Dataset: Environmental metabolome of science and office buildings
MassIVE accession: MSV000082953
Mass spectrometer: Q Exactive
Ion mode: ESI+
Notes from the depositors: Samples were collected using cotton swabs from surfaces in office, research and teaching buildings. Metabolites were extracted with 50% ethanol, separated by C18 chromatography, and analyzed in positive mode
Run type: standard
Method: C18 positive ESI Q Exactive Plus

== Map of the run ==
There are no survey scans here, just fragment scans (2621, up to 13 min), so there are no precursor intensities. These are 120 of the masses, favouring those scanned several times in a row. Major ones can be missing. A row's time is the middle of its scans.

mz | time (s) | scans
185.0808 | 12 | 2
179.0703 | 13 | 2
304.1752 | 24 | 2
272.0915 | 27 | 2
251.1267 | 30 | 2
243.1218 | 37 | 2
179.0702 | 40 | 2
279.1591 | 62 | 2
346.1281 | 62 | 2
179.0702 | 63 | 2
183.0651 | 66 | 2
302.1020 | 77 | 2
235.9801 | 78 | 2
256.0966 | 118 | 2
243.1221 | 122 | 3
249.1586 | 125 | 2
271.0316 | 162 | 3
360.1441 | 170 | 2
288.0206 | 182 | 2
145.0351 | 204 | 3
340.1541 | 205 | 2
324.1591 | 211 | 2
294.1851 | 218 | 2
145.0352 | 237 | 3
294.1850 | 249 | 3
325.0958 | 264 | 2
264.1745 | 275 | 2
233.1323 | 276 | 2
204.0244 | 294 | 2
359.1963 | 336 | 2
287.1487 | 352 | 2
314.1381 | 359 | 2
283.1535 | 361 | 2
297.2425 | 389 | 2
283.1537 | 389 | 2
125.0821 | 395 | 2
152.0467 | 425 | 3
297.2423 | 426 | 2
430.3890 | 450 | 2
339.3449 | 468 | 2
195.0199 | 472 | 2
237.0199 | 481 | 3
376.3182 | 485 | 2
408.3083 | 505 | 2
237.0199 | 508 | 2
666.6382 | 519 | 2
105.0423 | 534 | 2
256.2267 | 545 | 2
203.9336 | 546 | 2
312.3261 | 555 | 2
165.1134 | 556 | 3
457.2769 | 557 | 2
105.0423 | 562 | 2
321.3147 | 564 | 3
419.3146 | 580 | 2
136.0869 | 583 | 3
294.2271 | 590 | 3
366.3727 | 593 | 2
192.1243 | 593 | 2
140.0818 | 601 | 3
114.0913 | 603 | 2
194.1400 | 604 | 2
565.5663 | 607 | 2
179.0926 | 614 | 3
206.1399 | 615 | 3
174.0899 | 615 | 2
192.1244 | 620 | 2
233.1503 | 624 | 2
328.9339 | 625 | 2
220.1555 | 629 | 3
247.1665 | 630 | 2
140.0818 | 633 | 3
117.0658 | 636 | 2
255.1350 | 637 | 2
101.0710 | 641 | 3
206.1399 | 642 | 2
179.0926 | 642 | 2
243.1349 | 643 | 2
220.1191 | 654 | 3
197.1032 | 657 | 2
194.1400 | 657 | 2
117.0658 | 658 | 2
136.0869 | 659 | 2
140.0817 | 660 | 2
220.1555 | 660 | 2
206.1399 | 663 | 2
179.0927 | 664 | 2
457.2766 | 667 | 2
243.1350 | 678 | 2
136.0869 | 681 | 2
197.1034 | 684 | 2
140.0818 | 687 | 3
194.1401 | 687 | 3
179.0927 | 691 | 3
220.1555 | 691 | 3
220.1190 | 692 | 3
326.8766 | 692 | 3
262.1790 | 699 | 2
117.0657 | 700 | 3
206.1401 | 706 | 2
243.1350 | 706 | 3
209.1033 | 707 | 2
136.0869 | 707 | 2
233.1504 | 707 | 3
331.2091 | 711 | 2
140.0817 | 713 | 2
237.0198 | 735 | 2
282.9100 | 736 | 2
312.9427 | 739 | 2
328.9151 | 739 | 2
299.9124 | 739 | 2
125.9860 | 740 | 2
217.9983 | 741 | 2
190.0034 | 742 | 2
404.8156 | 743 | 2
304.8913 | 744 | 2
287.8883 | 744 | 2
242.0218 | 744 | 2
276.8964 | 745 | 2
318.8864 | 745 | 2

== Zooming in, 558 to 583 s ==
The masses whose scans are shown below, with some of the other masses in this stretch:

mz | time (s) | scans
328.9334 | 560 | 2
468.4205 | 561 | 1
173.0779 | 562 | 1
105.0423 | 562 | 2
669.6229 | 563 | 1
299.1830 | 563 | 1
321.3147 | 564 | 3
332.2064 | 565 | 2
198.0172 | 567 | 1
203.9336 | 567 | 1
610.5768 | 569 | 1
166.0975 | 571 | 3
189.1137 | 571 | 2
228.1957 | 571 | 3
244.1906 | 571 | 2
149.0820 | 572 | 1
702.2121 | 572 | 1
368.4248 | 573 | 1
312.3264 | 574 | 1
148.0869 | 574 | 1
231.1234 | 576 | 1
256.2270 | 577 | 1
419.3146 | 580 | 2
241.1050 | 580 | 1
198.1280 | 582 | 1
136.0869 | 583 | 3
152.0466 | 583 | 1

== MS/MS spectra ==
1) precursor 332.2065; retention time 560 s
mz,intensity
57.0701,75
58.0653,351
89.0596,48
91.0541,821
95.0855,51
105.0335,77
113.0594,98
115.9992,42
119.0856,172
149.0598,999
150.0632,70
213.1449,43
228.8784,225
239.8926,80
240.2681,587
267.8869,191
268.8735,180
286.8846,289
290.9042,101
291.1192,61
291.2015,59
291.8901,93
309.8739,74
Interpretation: Best ion formula, uncertain: C16H30NO6+. The call may need more than this one scan.
Peak assignments: 57.0701 C4H9+; 58.0653 C3H8N+; 89.0596 C4H9O2+; 91.0541 C7H7+; 95.0855 C7H11+; 105.0335 C7H5O+; 113.0594 C6H9O2+; 119.0856 C9H11+; 149.0598 C9H9O2+

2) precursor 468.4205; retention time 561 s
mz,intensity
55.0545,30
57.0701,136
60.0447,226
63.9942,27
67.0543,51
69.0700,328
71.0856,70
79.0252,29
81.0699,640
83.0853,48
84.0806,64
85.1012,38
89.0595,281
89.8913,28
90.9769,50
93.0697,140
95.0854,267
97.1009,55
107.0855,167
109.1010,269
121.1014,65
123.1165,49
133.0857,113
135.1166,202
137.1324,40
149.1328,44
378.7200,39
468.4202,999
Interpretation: C32H54NO+; most likely C32H53NO as [M+H]+. No structure assigned. A better scan would help confirm this.
Peak assignments: 55.0545 C4H7+; 57.0701 C4H9+; 60.0447 C2H6NO+; 67.0543 C5H7+; 69.0700 C5H9+; 71.0856 C5H11+; 81.0699 C6H9+; 83.0853 C6H11+; 84.0806 C5H10N+; 85.1012 C6H13+; 93.0697 C7H9+; 95.0854 C7H11+; 97.1009 C7H13+; 107.0855 C8H11+; 109.1010 C8H13+; 121.1014 C9H13+; 123.1165 C9H15+; 135.1166 C10H15+; 137.1324 C10H17+; 149.1328 C11H17+; 468.4202 precursor

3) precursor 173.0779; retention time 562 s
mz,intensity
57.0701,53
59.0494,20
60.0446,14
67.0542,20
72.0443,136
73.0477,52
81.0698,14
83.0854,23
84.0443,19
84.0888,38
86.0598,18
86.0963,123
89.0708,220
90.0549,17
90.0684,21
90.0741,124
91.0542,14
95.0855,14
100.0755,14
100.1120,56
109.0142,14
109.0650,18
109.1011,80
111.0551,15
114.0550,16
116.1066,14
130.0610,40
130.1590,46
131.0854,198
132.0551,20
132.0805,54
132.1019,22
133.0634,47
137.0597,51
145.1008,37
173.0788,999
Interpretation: Low-mass fragments fit 114.0550 C5H8NO2+, 111.0551 C5H7N2O+, 100.0755 C5H10NO+, 59.0494 C3H7O+, 57.0701 C4H9+.

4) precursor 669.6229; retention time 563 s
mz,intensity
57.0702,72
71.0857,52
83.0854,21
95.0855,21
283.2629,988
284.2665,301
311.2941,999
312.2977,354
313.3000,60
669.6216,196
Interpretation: Best ion formula, uncertain: C41H82NO5+.

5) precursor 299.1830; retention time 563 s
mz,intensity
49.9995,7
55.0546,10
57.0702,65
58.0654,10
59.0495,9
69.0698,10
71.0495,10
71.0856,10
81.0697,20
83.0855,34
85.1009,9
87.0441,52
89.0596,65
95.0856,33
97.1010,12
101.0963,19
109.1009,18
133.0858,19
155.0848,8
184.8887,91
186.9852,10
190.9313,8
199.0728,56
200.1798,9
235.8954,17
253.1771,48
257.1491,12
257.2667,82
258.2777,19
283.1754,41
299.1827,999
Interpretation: C14H28NaO5+; most likely C14H28O5 as [M+Na]+. No structure assigned. This ion alone may not settle the call.
Peak assignments: 55.0546 C4H7+; 57.0702 C4H9+; 59.0495 C3H7O+; 69.0698 C5H9+; 71.0495 C4H7O+; 71.0856 C5H11+; 81.0697 C6H9+; 83.0855 C6H11+; 85.1009 C6H13+; 87.0441 C4H7O2+; 89.0596 C4H9O2+; 95.0856 C7H11+; 97.1010 C7H13+; 101.0963 C6H13O+; 109.1009 C8H13+; 133.0858 C6H13O3+; 253.1771 C13H26NaO3+ loss of CH2O2; 299.1827 precursor

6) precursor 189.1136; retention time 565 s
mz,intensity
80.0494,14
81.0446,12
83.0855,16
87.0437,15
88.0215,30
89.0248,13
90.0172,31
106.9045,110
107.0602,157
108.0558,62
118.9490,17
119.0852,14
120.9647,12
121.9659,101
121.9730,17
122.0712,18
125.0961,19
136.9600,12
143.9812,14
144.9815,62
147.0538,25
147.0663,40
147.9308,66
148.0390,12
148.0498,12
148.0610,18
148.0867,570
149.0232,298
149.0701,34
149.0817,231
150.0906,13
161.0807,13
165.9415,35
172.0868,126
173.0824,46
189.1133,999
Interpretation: Best ion formula, uncertain: C10H13N4+.
Peak assignments: 107.0602 C6H7N2+ loss of C4H6N2; 108.0558 C5H6N3+ loss of C5H7N; 147.0663 C7H7N4+ loss of C3H6; 148.0867 C8H10N3+ loss of C2H3N; 149.0817 C7H9N4+ loss of C3H4; 172.0868 C10H10N3+ loss of NH3; 173.0824 C9H9N4+ loss of CH4; 189.1133 precursor

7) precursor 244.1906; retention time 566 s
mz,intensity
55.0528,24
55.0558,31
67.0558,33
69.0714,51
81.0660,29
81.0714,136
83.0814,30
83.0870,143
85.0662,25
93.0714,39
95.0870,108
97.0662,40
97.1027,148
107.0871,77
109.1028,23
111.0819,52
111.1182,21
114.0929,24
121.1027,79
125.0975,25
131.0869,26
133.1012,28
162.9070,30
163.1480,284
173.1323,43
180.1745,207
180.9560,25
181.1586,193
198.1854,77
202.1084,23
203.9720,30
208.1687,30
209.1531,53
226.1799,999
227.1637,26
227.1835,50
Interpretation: [M+H]+ of C13H25NO3; a weak lead is N-Undecanoylglycine, CCCCCCCCCCC(=O)NCC(=O)O or something close to it. A better scan would help confirm this.
Peak assignments: 163.1480 C12H19+; 173.1323 C13H17+; 180.1745 C12H22N+ loss of CH2O2 + H2O; 181.1586 C12H21O+ loss of CH5NO2; 198.1854 C12H24NO+ loss of CH2O2; 209.1531 C13H21O2+ loss of H2O + NH3; 226.1799 C13H24NO2+ loss of H2O
Candidates for C13H25NO3 [M+H]+, with the chance of each: N-Undecanoylglycine, CCCCCCCCCCC(=O)NCC(=O)O, p=0.46; something else, p=0.54

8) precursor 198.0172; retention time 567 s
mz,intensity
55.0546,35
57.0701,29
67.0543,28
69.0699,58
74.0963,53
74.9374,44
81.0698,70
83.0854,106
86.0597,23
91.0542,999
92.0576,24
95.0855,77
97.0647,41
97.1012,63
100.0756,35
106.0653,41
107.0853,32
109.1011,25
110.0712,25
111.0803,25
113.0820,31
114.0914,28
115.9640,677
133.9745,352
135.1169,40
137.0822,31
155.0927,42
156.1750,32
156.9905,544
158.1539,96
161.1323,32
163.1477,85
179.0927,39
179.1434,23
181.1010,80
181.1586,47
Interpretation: Not annotated.

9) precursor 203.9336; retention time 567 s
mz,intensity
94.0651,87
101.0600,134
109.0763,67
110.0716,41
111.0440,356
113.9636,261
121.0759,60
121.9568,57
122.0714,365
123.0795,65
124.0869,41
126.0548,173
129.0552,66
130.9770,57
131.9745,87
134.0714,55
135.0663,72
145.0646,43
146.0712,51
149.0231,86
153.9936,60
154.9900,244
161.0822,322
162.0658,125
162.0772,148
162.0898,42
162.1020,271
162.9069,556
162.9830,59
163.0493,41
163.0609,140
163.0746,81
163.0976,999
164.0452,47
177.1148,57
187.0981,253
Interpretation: Unassigned.

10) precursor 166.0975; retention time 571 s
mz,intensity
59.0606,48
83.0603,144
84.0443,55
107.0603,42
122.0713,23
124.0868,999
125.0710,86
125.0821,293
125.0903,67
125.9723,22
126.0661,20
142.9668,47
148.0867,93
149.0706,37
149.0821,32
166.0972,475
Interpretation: C8H12N3O+; most likely C8H11N3O as [M+H]+. No structure assigned.
Peak assignments: 59.0606 C2H7N2+; 83.0603 C4H7N2+ loss of C4H5NO; 84.0443 C4H6NO+ loss of C4H6N2; 107.0603 C6H7N2+ loss of C2H5NO; 124.0868 C6H10N3+ loss of C2H2O; 125.0710 C6H9N2O+ loss of C2H3N; 148.0867 C8H10N3+ loss of H2O; 166.0972 precursor
Candidates for C8H11N3O [M+H]+, with the chance of each: N-(2,5-dimethylpyrimidin-4-yl)acetamide, CC(=O)Nc1nc(C)ncc1C (in silico), p=0.09; CC(=O)Nc1cnc(C)nc1C (in silico), p=0.04; CC(=O)Nc1nc(C)cnc1C (in silico), p=0.04; something else, p=0.83

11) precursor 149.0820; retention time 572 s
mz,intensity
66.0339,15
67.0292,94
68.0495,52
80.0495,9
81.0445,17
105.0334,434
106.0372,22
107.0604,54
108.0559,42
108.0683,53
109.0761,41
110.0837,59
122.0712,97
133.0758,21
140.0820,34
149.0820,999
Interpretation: C7H9N4+; most likely C7H8N4 as [M+H]+. No structure assigned.

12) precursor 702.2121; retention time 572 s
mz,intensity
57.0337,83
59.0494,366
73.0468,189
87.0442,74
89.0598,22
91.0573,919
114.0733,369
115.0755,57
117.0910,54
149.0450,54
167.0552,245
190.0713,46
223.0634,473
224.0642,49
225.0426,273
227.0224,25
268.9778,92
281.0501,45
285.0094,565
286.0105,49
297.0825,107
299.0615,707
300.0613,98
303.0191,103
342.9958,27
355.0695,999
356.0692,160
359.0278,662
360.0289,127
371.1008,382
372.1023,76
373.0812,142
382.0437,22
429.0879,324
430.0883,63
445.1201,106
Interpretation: Likely siloxane background ion.

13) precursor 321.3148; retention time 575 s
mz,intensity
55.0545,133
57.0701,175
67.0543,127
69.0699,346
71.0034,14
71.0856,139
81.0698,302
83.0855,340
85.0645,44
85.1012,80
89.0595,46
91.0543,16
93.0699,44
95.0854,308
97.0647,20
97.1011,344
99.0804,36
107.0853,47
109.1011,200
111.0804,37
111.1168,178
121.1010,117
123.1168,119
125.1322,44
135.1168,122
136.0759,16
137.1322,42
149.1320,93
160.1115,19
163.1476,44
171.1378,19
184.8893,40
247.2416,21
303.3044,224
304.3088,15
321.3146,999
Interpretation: Ion formula C22H41O+; adduct and structure open. Likely class: Fatty Acyls.
Peak assignments: 55.0545 C4H7+; 57.0701 C4H9+; 67.0543 C5H7+; 69.0699 C5H9+; 71.0856 C5H11+; 81.0698 C6H9+; 83.0855 C6H11+; 85.0645 C5H9O+; 85.1012 C6H13+; 91.0543 C7H7+; 93.0699 C7H9+; 95.0854 C7H11+; 97.0647 C6H9O+; 97.1011 C7H13+; 99.0804 C6H11O+; 107.0853 C8H11+; 109.1011 C8H13+; 111.0804 C7H11O+; 111.1168 C8H15+; 121.1010 C9H13+; 123.1168 C9H15+; 125.1322 C9H17+; 135.1168 C10H15+; 137.1322 C10H17+; 149.1320 C11H17+; 163.1476 C12H19+; 247.2416 C18H31+ loss of C4H10O; 303.3044 C22H39+ loss of H2O; 321.3146 precursor

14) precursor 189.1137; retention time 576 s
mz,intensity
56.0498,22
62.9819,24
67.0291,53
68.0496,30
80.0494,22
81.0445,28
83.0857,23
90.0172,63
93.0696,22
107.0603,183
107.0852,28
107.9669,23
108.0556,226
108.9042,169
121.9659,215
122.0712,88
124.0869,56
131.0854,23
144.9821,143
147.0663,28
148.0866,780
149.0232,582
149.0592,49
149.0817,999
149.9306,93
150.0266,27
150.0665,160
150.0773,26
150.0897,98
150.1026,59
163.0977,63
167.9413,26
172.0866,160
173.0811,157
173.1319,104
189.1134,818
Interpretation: Ion formula C10H13N4+; adduct and structure open.
Peak assignments: 67.0291 C3H3N2+; 107.0603 C6H7N2+ loss of C4H6N2; 108.0556 C5H6N3+ loss of C5H7N; 122.0712 C6H8N3+ loss of C4H5N; 124.0869 C6H10N3+ loss of C4H3N; 148.0866 C8H10N3+ loss of C2H3N; 149.0817 C7H9N4+ loss of C3H4; 150.1026 C8H12N3+ loss of C2HN; 163.0977 C8H11N4+ loss of C2H2; 172.0866 C10H10N3+ loss of NH3; 173.0811 C9H9N4+ loss of CH4; 189.1134 precursor

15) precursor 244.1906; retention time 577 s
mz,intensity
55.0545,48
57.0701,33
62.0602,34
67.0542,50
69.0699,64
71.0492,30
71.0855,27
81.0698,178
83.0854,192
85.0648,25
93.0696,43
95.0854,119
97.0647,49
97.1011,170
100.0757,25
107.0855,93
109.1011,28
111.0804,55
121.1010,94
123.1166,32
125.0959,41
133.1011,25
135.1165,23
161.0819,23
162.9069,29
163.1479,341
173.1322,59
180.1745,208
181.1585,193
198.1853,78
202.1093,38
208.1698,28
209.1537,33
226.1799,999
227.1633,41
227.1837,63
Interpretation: C13H26NO3+; most likely C13H25NO3 as [M+H]+. No structure assigned. Likely class: Fatty Acyls.
Peak assignments: 55.0545 C4H7+; 67.0542 C5H7+; 69.0699 C5H9+; 81.0698 C6H9+; 83.0854 C6H11+; 93.0696 C7H9+; 95.0854 C7H11+; 97.0647 C6H9O+; 97.1011 C7H13+; 107.0855 C8H11+; 111.0804 C7H11O+; 121.1010 C9H13+; 125.0959 C8H13O+; 163.1479 C12H19+; 173.1322 C13H17+; 180.1745 C12H22N+ loss of CH2O2 + H2O; 181.1585 C12H21O+ loss of CH5NO2; 198.1853 C12H24NO+ loss of CH2O2; 226.1799 C13H24NO2+ loss of H2O; 227.1633 C13H23O3+ loss of NH3
Candidates for C13H25NO3 [M+H]+, with the chance of each: 13-amino-13-oxotridecanoic acid, NC(=O)CCCCCCCCCCCC(=O)O (in silico), p=0.21; something else, p=0.79

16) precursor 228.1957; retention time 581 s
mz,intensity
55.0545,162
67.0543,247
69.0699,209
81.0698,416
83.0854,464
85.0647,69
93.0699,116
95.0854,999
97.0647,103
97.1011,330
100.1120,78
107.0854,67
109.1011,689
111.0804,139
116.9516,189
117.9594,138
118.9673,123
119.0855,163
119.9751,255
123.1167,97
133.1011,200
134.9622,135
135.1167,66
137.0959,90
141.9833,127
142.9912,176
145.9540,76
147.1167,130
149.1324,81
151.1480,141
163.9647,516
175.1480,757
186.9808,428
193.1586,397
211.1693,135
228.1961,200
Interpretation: Ion formula C13H26NO2+; adduct and structure open.
Peak assignments: 55.0545 C4H7+; 67.0543 C5H7+; 69.0699 C5H9+; 81.0698 C6H9+; 83.0854 C6H11+; 85.0647 C5H9O+; 93.0699 C7H9+; 95.0854 C7H11+; 97.0647 C6H9O+; 97.1011 C7H13+; 100.1120 C6H14N+; 107.0854 C8H11+; 109.1011 C8H13+; 111.0804 C7H11O+; 119.0855 C9H11+; 123.1167 C9H15+; 133.1011 C10H13+; 135.1167 C10H15+; 147.1167 C11H15+; 149.1324 C11H17+; 151.1480 C11H19+ loss of C2H7NO2; 175.1480 C13H19+ loss of 2 H2O + NH3; 193.1586 C13H21O+ loss of H2O + NH3; 211.1693 C13H23O2+ loss of NH3; 228.1961 precursor

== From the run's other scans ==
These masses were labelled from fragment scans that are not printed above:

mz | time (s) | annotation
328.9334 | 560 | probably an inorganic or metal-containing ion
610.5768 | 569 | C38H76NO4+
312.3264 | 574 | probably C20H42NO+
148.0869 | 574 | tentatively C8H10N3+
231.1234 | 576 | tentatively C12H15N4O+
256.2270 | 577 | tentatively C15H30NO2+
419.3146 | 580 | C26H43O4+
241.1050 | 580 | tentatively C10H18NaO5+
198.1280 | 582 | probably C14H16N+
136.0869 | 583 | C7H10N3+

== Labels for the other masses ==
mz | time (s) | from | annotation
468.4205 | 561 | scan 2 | probably C32H53NO [M+H]+
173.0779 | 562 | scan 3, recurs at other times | unassigned (perhaps background, or a peak's tail)
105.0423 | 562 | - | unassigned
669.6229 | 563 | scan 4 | perhaps an isotope peak of C41H82NO5+
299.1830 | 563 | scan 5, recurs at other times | probably C14H28O5 [M+Na]+ (perhaps background, or a peak's tail)
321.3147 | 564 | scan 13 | C22H41O+
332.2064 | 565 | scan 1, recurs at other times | tentatively C16H30NO6+ (perhaps background, or a peak's tail)
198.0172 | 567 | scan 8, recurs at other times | unassigned (perhaps background, or a peak's tail)
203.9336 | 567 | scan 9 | unassigned
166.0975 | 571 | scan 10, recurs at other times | probably C8H11N3O [M+H]+ (perhaps background, or a peak's tail)
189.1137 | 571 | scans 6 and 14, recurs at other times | tentatively C10H13N4+ (perhaps background, or a peak's tail)
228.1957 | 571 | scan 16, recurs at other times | C13H26NO2+ (perhaps background, or a peak's tail)
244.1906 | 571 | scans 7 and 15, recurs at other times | tentatively N-Undecanoylglycine or an isomer, C13H25NO3 [M+H]+ (perhaps background, or a peak's tail)
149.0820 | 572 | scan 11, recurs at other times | probably C7H8N4 [M+H]+ (perhaps background, or a peak's tail)
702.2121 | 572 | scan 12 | probably a siloxane background ion
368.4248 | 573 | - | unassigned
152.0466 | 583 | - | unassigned